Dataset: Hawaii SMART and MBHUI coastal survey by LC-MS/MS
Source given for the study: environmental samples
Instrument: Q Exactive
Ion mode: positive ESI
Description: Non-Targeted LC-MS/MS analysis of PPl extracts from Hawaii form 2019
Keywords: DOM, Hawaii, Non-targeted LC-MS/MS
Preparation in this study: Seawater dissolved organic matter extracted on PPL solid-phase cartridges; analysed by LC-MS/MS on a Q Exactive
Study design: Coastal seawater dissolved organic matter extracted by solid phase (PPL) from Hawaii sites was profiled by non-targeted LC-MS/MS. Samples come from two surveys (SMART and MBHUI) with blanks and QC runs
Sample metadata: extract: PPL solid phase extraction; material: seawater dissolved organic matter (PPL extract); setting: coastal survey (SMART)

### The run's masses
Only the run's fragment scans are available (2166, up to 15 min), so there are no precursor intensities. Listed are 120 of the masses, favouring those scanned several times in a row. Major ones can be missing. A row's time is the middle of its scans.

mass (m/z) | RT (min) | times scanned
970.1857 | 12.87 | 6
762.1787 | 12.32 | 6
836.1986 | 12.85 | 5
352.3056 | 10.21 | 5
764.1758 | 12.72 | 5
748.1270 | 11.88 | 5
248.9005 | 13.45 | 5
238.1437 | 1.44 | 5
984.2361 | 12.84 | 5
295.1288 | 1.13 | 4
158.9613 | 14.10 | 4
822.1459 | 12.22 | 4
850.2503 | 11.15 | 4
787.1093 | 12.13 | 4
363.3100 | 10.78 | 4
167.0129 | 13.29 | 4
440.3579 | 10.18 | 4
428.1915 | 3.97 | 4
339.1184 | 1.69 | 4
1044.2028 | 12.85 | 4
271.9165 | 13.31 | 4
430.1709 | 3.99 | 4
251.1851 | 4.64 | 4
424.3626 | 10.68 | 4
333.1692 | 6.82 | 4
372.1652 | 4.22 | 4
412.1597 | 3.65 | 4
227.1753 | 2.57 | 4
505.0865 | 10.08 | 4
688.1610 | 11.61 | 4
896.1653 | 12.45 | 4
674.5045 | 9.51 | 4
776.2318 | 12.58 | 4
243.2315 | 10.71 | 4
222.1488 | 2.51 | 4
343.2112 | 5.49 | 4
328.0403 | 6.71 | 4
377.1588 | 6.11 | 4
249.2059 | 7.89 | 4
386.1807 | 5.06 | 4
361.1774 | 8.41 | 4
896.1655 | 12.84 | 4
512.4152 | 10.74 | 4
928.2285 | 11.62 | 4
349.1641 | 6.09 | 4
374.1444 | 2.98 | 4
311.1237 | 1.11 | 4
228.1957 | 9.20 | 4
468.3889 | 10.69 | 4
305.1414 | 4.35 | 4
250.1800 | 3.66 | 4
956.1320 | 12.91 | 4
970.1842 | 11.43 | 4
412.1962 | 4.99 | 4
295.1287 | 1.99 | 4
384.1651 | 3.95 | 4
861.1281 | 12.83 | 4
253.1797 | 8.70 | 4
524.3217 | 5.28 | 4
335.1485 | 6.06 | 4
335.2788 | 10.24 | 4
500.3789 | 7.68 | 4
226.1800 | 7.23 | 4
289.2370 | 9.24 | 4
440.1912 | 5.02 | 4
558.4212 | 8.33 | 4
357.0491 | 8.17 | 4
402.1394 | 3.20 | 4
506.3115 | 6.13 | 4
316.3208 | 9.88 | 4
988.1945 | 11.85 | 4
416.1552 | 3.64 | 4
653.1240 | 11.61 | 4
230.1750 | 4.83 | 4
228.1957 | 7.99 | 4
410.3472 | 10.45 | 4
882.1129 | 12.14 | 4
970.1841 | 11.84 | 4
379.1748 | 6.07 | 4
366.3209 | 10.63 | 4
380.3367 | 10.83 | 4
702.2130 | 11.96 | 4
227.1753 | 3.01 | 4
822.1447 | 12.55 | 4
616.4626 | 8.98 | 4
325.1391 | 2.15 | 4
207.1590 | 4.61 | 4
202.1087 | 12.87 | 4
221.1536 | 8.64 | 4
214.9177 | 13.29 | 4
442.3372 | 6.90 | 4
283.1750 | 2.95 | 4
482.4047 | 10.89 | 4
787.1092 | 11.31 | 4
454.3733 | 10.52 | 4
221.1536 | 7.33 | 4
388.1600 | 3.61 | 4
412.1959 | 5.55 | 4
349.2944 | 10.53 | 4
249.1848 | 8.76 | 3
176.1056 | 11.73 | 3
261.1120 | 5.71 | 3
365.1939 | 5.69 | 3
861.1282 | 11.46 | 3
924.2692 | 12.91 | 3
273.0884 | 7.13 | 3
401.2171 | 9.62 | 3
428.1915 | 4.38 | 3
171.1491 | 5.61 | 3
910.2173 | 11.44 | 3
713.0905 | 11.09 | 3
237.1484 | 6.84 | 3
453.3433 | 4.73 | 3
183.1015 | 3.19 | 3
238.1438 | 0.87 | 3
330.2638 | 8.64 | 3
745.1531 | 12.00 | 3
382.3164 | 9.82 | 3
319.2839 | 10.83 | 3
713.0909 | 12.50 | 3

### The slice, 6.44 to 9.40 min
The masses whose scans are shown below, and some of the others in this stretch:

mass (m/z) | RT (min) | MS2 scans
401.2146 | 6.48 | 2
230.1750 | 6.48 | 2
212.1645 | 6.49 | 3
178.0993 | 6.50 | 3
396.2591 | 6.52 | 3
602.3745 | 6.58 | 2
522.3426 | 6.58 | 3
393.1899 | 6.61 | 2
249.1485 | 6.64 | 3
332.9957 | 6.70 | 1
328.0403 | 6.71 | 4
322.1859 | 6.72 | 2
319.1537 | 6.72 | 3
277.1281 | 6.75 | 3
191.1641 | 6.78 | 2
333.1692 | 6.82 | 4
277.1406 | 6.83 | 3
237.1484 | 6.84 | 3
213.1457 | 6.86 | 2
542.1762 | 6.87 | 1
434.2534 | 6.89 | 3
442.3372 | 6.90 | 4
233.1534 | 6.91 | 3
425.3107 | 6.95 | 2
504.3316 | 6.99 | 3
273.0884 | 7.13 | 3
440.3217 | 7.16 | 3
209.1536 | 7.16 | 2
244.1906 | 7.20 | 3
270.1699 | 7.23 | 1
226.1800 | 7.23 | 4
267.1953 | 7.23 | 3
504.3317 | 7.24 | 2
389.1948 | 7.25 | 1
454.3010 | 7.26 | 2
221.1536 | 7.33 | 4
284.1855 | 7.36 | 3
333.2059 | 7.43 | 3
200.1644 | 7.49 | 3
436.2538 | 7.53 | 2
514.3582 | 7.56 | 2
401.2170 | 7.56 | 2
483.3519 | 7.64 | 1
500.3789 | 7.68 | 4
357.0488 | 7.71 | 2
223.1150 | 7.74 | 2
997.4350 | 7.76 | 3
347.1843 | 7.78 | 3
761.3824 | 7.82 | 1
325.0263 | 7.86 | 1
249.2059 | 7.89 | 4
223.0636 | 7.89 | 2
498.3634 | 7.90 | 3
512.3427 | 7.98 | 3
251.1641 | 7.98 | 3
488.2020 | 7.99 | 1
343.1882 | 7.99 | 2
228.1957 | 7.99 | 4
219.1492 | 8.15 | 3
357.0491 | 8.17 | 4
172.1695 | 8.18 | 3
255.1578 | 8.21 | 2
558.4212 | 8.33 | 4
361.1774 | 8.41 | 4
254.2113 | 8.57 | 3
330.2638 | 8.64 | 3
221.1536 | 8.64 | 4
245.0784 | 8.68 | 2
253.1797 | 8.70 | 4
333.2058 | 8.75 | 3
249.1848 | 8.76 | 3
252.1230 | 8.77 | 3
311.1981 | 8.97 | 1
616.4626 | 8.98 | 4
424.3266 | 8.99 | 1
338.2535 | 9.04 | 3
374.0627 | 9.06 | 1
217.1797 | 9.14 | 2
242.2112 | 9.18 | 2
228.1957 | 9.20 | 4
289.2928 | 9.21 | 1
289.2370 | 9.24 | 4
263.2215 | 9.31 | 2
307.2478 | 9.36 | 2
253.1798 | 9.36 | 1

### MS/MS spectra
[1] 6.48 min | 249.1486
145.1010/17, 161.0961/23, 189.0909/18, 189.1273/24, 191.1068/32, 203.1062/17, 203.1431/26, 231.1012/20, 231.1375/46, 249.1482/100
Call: C15H21O3+; most likely C15H20O3 as [M+H]+. No structure assigned. Class: Prenol lipids.
Assigned peaks: m/z 249.1482 C15H21O3+ (precursor); m/z 203.1431 C14H19O+ (CH2O2 lost); m/z 191.1068 C12H15O2+ (C3H6O lost); m/z 189.1273 C13H17O+ (C2H4O2 lost); m/z 189.0909 C12H13O2+ (C3H8O lost); m/z 161.0961 C11H13O+ (C4H8O2 lost); m/z 145.1010 C11H13+ (C4H8O3 lost)

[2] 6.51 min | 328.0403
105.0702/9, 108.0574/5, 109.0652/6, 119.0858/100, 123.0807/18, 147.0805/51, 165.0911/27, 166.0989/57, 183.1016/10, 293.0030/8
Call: Ranked ion formulas (unconfirmed): C14H15ClNO4S+, score 0.12. By mass alone: 123.0807 C8H11O+, 119.0858 C9H11+, 109.0652 C7H9O+, 105.0702 C8H9+.

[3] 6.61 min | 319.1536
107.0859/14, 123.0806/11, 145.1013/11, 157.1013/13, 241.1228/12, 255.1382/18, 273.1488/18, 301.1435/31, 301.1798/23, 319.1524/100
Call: Neutral losses: H2O to 301.1435, CH2O2 to 273.1488, CH2O2 + H2O to 255.1382, C6H10O5 to 157.1013. By mass alone: 157.1013 C12H13+, 145.1013 C11H13+, 123.0806 C8H11O+, 107.0859 C8H11+.

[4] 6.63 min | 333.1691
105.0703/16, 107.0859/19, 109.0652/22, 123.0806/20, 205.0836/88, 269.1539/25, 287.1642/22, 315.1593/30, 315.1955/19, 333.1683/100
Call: Neutral losses: H2O to 315.1593, CH2O2 to 287.1642, CH2O2 + H2O to 269.1539. By mass alone: 123.0806 C8H11O+, 109.0652 C7H9O+, 107.0859 C8H11+, 105.0703 C8H9+.

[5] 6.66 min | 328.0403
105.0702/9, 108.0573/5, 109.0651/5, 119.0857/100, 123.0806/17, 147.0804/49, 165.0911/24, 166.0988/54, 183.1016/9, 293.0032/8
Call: Ranked ion formulas (unconfirmed): C14H15ClNO4S+, score 0.13. By mass alone: 123.0806 C8H11O+, 119.0857 C9H11+, 105.0702 C8H9+.

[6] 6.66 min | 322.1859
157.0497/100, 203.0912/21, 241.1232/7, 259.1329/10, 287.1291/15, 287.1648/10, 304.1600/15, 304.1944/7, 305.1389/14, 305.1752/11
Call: C14H28NO7+; most likely C14H24O7 as [M+NH4]+. No structure assigned.
Assigned peaks: m/z 203.0912 C9H15O5+ (C5H13NO2 lost); m/z 157.0497 C7H9O4+

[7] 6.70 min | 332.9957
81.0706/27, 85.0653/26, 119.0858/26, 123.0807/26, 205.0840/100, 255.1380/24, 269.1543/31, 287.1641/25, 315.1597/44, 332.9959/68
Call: By mass alone: 123.0807 C8H11O+, 119.0858 C9H11+, 85.0653 C5H9O+, 81.0706 C6H9+.

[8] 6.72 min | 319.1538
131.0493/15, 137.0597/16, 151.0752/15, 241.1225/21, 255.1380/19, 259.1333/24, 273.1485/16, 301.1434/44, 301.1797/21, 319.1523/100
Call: Neutral losses: H2O to 301.1434, CH2O2 to 273.1485, C2H4O2 to 259.1333, CH2O2 + H2O to 255.1380.

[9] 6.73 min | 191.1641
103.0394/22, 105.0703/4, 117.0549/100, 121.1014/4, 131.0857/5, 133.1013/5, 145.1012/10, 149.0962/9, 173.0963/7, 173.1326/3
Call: Best ion formula, uncertain: C10H23O3+. The call may need more than this one scan. Much of the strong signal is not assigned to this ion.

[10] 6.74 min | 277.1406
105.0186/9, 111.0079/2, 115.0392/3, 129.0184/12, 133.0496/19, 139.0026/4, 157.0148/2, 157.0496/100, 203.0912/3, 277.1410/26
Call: Best ion formula, uncertain: C14H22NaO4+. A better scan would help confirm this.
Assigned peaks: m/z 277.1410 C14H22NaO4+ (precursor); m/z 157.0496 C7H9O4+ (C7H13Na lost); m/z 133.0496 C5H9O4+ (C9H13Na lost); m/z 129.0184 C5H5O4+ (C9H17Na lost); m/z 105.0186 C3H5O4+ (C11H17Na lost)

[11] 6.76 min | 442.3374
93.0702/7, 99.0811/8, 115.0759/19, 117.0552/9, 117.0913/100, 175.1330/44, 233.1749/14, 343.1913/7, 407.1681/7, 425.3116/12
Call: Likely PPG (7), CC(O)COC(C)COC(C)COC(C)COC(C)COC(C)COC(C)CO (C21H44O8, [M+NH4]+).
Structure candidates for C21H44O8 [M+NH4]+, most likely first: PPG (7), CC(O)COC(C)COC(C)COC(C)COC(C)COC(C)COC(C)CO (71%); CC(O)COCC(C)OCC(C)OCC(C)OCC(C)OCC(C)OCC(C)O (4%); something else (25%)
Assigned peaks: m/z 425.3116 C21H45O8+ (NH3 lost); m/z 233.1749 C12H25O4+; m/z 175.1330 C9H19O3+; m/z 117.0913 C6H13O2+; m/z 117.0552 C5H9O3+; m/z 115.0759 C6H11O2+; m/z 99.0811 C6H11O+; m/z 93.0702 C7H9+

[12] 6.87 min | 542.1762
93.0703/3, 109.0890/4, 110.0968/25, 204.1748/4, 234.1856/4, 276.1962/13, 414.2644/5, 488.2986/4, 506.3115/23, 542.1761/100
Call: By mass alone: 110.0968 C7H12N+, 93.0703 C7H9+.

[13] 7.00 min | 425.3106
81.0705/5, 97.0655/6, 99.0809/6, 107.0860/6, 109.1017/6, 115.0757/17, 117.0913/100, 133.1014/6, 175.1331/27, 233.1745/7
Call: This mass peaks at the same time as that of scan 11, and the two masses fit one molecule, C21H44O8, as [M+NH4]+ there and [M+H]+ here. [M+H]+ of C21H44O8; probably PPG (7), CC(O)COC(C)COC(C)COC(C)COC(C)COC(C)COC(C)CO or a near isomer. Class: Organooxygen compounds.
Structure candidates for C21H44O8 [M+H]+, most likely first: PPG (7), CC(O)COC(C)COC(C)COC(C)COC(C)COC(C)COC(C)CO (30%); CC(O)COCC(C)OCC(C)OCC(C)OCC(C)OCC(C)OCC(C)O (5%); OCCCOCCCOCCCOCCCOCCCOCCCOCCCO (4%); something else (61%)
Assigned peaks: m/z 233.1745 C12H25O4+ (C9H20O4 lost); m/z 175.1331 C9H19O3+; m/z 133.1014 C10H13+; m/z 117.0913 C6H13O2+; m/z 115.0757 C6H11O2+; m/z 109.1017 C8H13+; m/z 107.0860 C8H11+; m/z 99.0809 C6H11O+; m/z 97.0655 C6H9O+; m/z 81.0705 C6H9+

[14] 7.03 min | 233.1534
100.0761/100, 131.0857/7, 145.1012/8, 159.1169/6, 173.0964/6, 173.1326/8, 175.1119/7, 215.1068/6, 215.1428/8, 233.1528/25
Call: Ion formula C15H21O2+; adduct and structure open. Much of the strong signal is not assigned to this ion.

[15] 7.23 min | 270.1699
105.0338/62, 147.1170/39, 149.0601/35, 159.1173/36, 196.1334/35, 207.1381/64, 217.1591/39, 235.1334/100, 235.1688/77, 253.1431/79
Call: Best ion formula, uncertain: C14H24NO4+.
Assigned peaks: m/z 235.1334 C14H19O3+ (H2O + NH3 lost); m/z 207.1381 C13H19O2+ (CH5NO2 lost); m/z 196.1334 C11H18NO2+ (C3H6O2 lost); m/z 159.1173 C12H15+; m/z 147.1170 C11H15+ (C3H9NO4 lost); m/z 105.0338 C7H5O+

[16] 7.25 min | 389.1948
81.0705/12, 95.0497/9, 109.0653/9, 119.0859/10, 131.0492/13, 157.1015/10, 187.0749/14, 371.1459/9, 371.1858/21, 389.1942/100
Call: Neutral losses: H2O to 371.1858. By mass alone: 157.1015 C12H13+, 119.0859 C9H11+, 109.0653 C7H9O+, 95.0497 C6H7O+, 81.0705 C6H9+.

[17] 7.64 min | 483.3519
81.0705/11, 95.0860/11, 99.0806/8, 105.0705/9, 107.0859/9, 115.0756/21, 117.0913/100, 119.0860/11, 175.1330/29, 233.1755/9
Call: [M+H]+ of C24H50O9; probably PPG (8), CC(O)COC(C)COC(C)COC(C)COC(C)COC(C)COC(C)COC(C)CO or a near isomer. Class: Organooxygen compounds.
Structure candidates for C24H50O9 [M+H]+, most likely first: PPG (8), CC(O)COC(C)COC(C)COC(C)COC(C)COC(C)COC(C)COC(C)CO (32%); CC(O)COC(C)COC(C)COC(C)COCC(C)OCC(C)OCC(C)OCC(C)O (6%); something else (62%)
Assigned peaks: m/z 233.1755 C12H25O4+; m/z 175.1330 C9H19O3+; m/z 119.0860 C9H11+; m/z 117.0913 C6H13O2+; m/z 115.0756 C6H11O2+; m/z 107.0859 C8H11+; m/z 105.0705 C8H9+; m/z 99.0806 C6H11O+; m/z 95.0860 C7H11+; m/z 81.0705 C6H9+

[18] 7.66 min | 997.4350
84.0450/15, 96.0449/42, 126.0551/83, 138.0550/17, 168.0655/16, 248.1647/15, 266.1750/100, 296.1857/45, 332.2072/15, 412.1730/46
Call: By mass alone: 138.0550 C7H8NO2+, 126.0551 C6H8NO2+, 96.0449 C5H6NO+, 84.0450 C4H6NO+.

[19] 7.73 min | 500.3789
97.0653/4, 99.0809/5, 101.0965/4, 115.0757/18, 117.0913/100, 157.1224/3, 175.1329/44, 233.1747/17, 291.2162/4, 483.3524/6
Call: Elutes with scan 17, and together they fit one molecule, C24H50O9, as [M+H]+ there and [M+NH4]+ here. Likely PPG (8), CC(O)COC(C)COC(C)COC(C)COC(C)COC(C)COC(C)COC(C)CO (C24H50O9, [M+NH4]+). Class: Organooxygen compounds.
Structure candidates for C24H50O9 [M+NH4]+, most likely first: PPG (8), CC(O)COC(C)COC(C)COC(C)COC(C)COC(C)COC(C)COC(C)CO (77%); OCCCOCCCOCCCOCCCOCCCOCCCOCCCOCCCO (5%); CC(O)COC(C)COC(C)COC(C)COCC(C)OCC(C)OCC(C)OCC(C)O (4%); something else (14%)
Assigned peaks: m/z 483.3524 C24H51O9+ (NH3 lost); m/z 233.1747 C12H25O4+; m/z 175.1329 C9H19O3+; m/z 117.0913 C6H13O2+; m/z 115.0757 C6H11O2+; m/z 101.0965 C6H13O+; m/z 99.0809 C6H11O+

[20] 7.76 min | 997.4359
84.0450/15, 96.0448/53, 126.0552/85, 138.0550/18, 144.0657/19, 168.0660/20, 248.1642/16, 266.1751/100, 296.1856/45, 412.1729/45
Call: By mass alone: 168.0660 C8H10NO3+, 144.0657 C6H10NO3+, 126.0552 C6H8NO2+, 96.0448 C5H6NO+, 84.0450 C4H6NO+.

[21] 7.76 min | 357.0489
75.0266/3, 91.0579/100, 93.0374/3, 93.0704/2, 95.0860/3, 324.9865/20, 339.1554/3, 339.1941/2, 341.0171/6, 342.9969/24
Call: Ranked ion formulas (unconfirmed): C15H18ClN2O2S2+, score 0.16.

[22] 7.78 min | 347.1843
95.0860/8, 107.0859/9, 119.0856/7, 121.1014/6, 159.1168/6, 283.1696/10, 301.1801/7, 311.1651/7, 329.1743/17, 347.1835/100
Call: Neutral losses: H2O to 329.1743, 2 H2O to 311.1651, CH2O2 to 301.1801, CH2O2 + H2O to 283.1696. By mass alone: 159.1168 C12H15+, 121.1014 C9H13+, 119.0856 C9H11+, 107.0859 C8H11+, 95.0860 C7H11+.

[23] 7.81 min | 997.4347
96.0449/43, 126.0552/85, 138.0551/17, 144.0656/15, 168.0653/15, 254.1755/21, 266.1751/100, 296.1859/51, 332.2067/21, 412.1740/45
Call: By mass alone: 144.0656 C6H10NO3+, 138.0551 C7H8NO2+, 126.0552 C6H8NO2+, 96.0449 C5H6NO+.

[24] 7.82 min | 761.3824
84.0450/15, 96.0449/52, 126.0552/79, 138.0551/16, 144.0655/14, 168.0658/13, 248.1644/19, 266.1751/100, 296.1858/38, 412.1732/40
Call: By mass alone: 168.0658 C8H10NO3+, 144.0655 C6H10NO3+, 138.0551 C7H8NO2+, 126.0552 C6H8NO2+, 96.0449 C5H6NO+, 84.0450 C4H6NO+.

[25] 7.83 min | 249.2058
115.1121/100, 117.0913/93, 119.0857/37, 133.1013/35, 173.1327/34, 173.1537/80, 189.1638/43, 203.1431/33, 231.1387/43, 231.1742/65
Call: C13H29O4+; most likely C13H28O4 as [M+H]+. No structure assigned.
Assigned peaks: m/z 173.1537 C10H21O2+ (C3H8O2 lost); m/z 133.1013 C10H13+; m/z 119.0857 C9H11+; m/z 117.0913 C6H13O2+ (C7H16O2 lost); m/z 115.1121 C7H15O+ (C6H14O3 lost)

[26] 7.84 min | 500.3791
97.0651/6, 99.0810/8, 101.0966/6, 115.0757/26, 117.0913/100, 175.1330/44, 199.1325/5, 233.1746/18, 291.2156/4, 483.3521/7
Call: Appears at about the same time as scan 17, and the two masses fit one molecule, C24H50O9, as [M+H]+ there and [M+NH4]+ here. Likely PPG (8), CC(O)COC(C)COC(C)COC(C)COC(C)COC(C)COC(C)COC(C)CO (C24H50O9, [M+NH4]+). Class: Organooxygen compounds.
Structure candidates for C24H50O9 [M+NH4]+, most likely first: PPG (8), CC(O)COC(C)COC(C)COC(C)COC(C)COC(C)COC(C)COC(C)CO (76%); OCCCOCCCOCCCOCCCOCCCOCCCOCCCOCCCO (5%); CC(O)COC(C)COC(C)COC(C)COCC(C)OCC(C)OCC(C)OCC(C)O (4%); something else (15%)
Assigned peaks: m/z 233.1746 C12H25O4+; m/z 175.1330 C9H19O3+; m/z 117.0913 C6H13O2+; m/z 115.0757 C6H11O2+; m/z 101.0966 C6H13O+; m/z 99.0810 C6H11O+; m/z 97.0651 C6H9O+

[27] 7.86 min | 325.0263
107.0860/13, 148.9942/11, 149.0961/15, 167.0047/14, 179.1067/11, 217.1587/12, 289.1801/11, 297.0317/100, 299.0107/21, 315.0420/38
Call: Neutral losses: CO to 297.0317, C6H8O6 to 148.9942. By mass alone: 107.0860 C8H11+.

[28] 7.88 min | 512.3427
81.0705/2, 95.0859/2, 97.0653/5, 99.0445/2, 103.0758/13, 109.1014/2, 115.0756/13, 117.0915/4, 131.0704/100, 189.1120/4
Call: Best ion formula, uncertain: C24H50NO10+.
Assigned peaks: m/z 189.1120 C9H17O4+; m/z 131.0704 C6H11O3+; m/z 117.0915 C6H13O2+; m/z 115.0756 C6H11O2+; m/z 103.0758 C5H11O2+; m/z 97.0653 C6H9O+

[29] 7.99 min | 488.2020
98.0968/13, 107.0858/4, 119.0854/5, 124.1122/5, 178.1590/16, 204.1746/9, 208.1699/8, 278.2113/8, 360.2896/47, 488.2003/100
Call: By mass alone: 124.1122 C8H14N+, 119.0854 C9H11+, 107.0858 C8H11+, 98.0968 C6H12N+.

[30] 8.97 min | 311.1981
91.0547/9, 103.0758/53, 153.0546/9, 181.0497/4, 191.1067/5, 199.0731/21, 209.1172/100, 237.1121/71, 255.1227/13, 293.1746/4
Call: Best ion formula, uncertain: C14H32O5P+. The call may need more than this one scan. Much of the strong signal is not assigned to this ion.

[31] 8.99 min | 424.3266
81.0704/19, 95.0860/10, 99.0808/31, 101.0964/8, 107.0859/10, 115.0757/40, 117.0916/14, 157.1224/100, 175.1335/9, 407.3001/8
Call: Tentatively C=CCOCC(C)OCC(C)OCC(C)OCC(C)OCC(C)OCC(C)O or a related isomer (C21H42O7, [M+NH4]+). Class: Organooxygen compounds.
Structure candidates for C21H42O7 [M+NH4]+, most likely first: C=CCOCC(C)OCC(C)OCC(C)OCC(C)OCC(C)OCC(C)O (41%); something else (59%)
Assigned peaks: m/z 407.3001 C21H43O7+ (NH3 lost); m/z 175.1335 C9H19O3+; m/z 157.1224 C9H17O2+; m/z 117.0916 C6H13O2+; m/z 115.0757 C6H11O2+; m/z 107.0859 C8H11+; m/z 101.0964 C6H13O+; m/z 99.0808 C6H11O+; m/z 95.0860 C7H11+; m/z 81.0704 C6H9+

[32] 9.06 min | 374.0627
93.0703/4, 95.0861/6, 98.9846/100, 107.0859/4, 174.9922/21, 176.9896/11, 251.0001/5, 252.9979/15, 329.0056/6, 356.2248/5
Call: Ranked ion formulas (unconfirmed): C14H17NO9P+, score 0.33. By mass alone: 95.0861 C7H11+.

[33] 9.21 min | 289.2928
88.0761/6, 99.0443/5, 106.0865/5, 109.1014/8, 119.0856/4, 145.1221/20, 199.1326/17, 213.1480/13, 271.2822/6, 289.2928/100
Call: Neutral losses: H2O to 271.2822. By mass alone: 88.0761 C4H10NO+.

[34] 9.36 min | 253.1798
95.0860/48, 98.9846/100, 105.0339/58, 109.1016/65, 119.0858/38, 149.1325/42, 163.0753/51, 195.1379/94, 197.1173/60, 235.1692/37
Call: C15H25O3+; most likely C15H24O3 as [M+H]+. No structure assigned.
Assigned peaks: m/z 235.1692 C15H23O2+ (H2O lost); m/z 197.1173 C11H17O3+ (C4H8 lost); m/z 195.1379 C12H19O2+ (C3H6O lost); m/z 149.1325 C11H17+ (C4H8O3 lost); m/z 119.0858 C9H11+ (C6H14O3 lost); m/z 109.1016 C8H13+ (C7H12O3 lost); m/z 105.0339 C7H5O+; m/z 95.0860 C7H11+ (C8H14O3 lost)

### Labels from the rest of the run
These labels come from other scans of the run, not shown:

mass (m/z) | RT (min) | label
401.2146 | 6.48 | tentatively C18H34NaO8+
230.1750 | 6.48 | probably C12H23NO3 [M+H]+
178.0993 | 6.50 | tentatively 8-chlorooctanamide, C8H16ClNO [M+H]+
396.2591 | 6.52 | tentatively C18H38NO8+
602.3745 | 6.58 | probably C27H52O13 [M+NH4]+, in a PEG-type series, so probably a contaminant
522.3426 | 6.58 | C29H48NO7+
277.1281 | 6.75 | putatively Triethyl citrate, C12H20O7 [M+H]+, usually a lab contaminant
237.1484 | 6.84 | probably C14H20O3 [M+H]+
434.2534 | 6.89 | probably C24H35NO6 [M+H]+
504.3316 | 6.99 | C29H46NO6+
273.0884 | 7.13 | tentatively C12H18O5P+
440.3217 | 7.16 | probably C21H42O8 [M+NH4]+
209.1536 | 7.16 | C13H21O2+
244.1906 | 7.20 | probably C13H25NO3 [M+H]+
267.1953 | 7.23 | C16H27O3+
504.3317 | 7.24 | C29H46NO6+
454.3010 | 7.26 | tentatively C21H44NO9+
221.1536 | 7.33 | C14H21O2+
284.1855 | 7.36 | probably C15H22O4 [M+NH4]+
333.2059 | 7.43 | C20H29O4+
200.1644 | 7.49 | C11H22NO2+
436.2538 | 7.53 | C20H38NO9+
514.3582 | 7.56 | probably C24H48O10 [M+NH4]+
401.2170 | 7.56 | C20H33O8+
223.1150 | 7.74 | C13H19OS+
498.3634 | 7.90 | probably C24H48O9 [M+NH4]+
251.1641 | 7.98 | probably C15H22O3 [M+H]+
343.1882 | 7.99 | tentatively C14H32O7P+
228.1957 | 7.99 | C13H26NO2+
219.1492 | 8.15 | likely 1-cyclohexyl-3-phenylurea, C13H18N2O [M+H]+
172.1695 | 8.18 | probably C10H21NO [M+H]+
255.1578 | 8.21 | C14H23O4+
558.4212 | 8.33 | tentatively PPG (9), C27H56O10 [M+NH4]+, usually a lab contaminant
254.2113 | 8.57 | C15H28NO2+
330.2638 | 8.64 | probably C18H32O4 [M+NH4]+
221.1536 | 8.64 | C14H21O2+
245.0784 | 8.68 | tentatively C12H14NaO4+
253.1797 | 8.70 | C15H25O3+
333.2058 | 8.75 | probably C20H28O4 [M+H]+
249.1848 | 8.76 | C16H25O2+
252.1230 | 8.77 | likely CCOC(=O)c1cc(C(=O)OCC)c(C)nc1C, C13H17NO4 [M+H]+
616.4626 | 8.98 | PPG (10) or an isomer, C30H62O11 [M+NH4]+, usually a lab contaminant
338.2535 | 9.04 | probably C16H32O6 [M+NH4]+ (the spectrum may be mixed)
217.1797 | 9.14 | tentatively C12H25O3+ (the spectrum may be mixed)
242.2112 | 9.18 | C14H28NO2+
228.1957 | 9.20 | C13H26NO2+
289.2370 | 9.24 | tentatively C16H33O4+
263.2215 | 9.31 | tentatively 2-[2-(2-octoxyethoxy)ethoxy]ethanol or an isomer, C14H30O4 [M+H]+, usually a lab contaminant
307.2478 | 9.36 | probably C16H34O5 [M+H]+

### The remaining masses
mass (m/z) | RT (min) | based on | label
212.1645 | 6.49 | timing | probably [M+H-H2O]+ of the molecule that gives 230.1750 (C12H23NO3)
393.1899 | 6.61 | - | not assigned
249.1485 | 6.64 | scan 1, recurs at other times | probably C15H20O3 [M+H]+ (perhaps background, or a peak's tail)
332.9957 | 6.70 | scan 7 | not assigned
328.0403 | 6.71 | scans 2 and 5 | not assigned
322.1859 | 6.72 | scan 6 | probably C14H24O7 [M+NH4]+
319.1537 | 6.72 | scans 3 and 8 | not assigned
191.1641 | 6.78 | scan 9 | tentatively C10H23O3+ (the spectrum may be mixed)
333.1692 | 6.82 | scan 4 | not assigned
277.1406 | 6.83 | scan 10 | tentatively C14H22NaO4+
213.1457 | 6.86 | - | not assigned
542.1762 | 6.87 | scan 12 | not assigned
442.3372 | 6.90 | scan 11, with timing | probably [M+NH4]+ of the molecule that gives 425.3107 (likely PPG (7) or an isomer), usually a lab contaminant
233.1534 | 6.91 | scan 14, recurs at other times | probably C15H21O2+ (the spectrum may be mixed) (perhaps background, or a peak's tail)
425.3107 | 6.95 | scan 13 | likely PPG (7) or an isomer, C21H44O8 [M+H]+, usually a lab contaminant
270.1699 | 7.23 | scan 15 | tentatively C14H24NO4+
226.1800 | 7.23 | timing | probably [M+H-H2O]+ of the molecule that gives 244.1906 (C13H25NO3)
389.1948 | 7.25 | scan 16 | not assigned
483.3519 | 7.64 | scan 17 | likely PPG (8) or an isomer, C24H50O9 [M+H]+, usually a lab contaminant
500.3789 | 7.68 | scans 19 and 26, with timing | probably [M+NH4]+ of the molecule that gives 483.3519 (likely PPG (8) or an isomer), usually a lab contaminant
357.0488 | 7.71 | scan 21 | not assigned
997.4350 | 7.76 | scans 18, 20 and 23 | not assigned
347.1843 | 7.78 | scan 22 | not assigned
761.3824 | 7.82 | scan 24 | not assigned
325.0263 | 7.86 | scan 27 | not assigned
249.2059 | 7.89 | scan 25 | probably C13H28O4 [M+H]+
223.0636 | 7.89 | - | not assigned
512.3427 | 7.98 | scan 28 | tentatively C24H50NO10+
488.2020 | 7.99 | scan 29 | not assigned
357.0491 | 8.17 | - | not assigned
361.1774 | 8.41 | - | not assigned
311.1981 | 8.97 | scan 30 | tentatively C14H32O5P+ (the spectrum may be mixed)
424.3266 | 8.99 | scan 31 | tentatively C=CCOCC(C)OCC(C)OCC(C)OCC(C)OCC(C)OCC(C)O or an isomer, C21H42O7 [M+NH4]+, usually a lab contaminant
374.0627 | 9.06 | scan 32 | not assigned
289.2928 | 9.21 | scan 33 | not assigned
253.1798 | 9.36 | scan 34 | probably C15H24O3 [M+H]+

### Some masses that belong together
- At 6.48 min, 2 masses probably come from one molecule, C12H23NO3: 230.1750 [M+H]+ and 212.1645 [M+H-H2O]+.
- At 6.95 min, 2 masses probably come from one molecule, likely PPG (7) or an isomer (C21H44O8), usually a lab contaminant: 425.3107 [M+H]+ and 442.3372 [M+NH4]+.
- At 7.20 min, 2 masses probably come from one molecule, C13H25NO3: 244.1906 [M+H]+ and 226.1800 [M+H-H2O]+.
- At 7.64 min, 2 masses probably come from one molecule, likely PPG (8) or an isomer (C24H50O9), usually a lab contaminant: 483.3519 [M+H]+ and 500.3789 [M+NH4]+.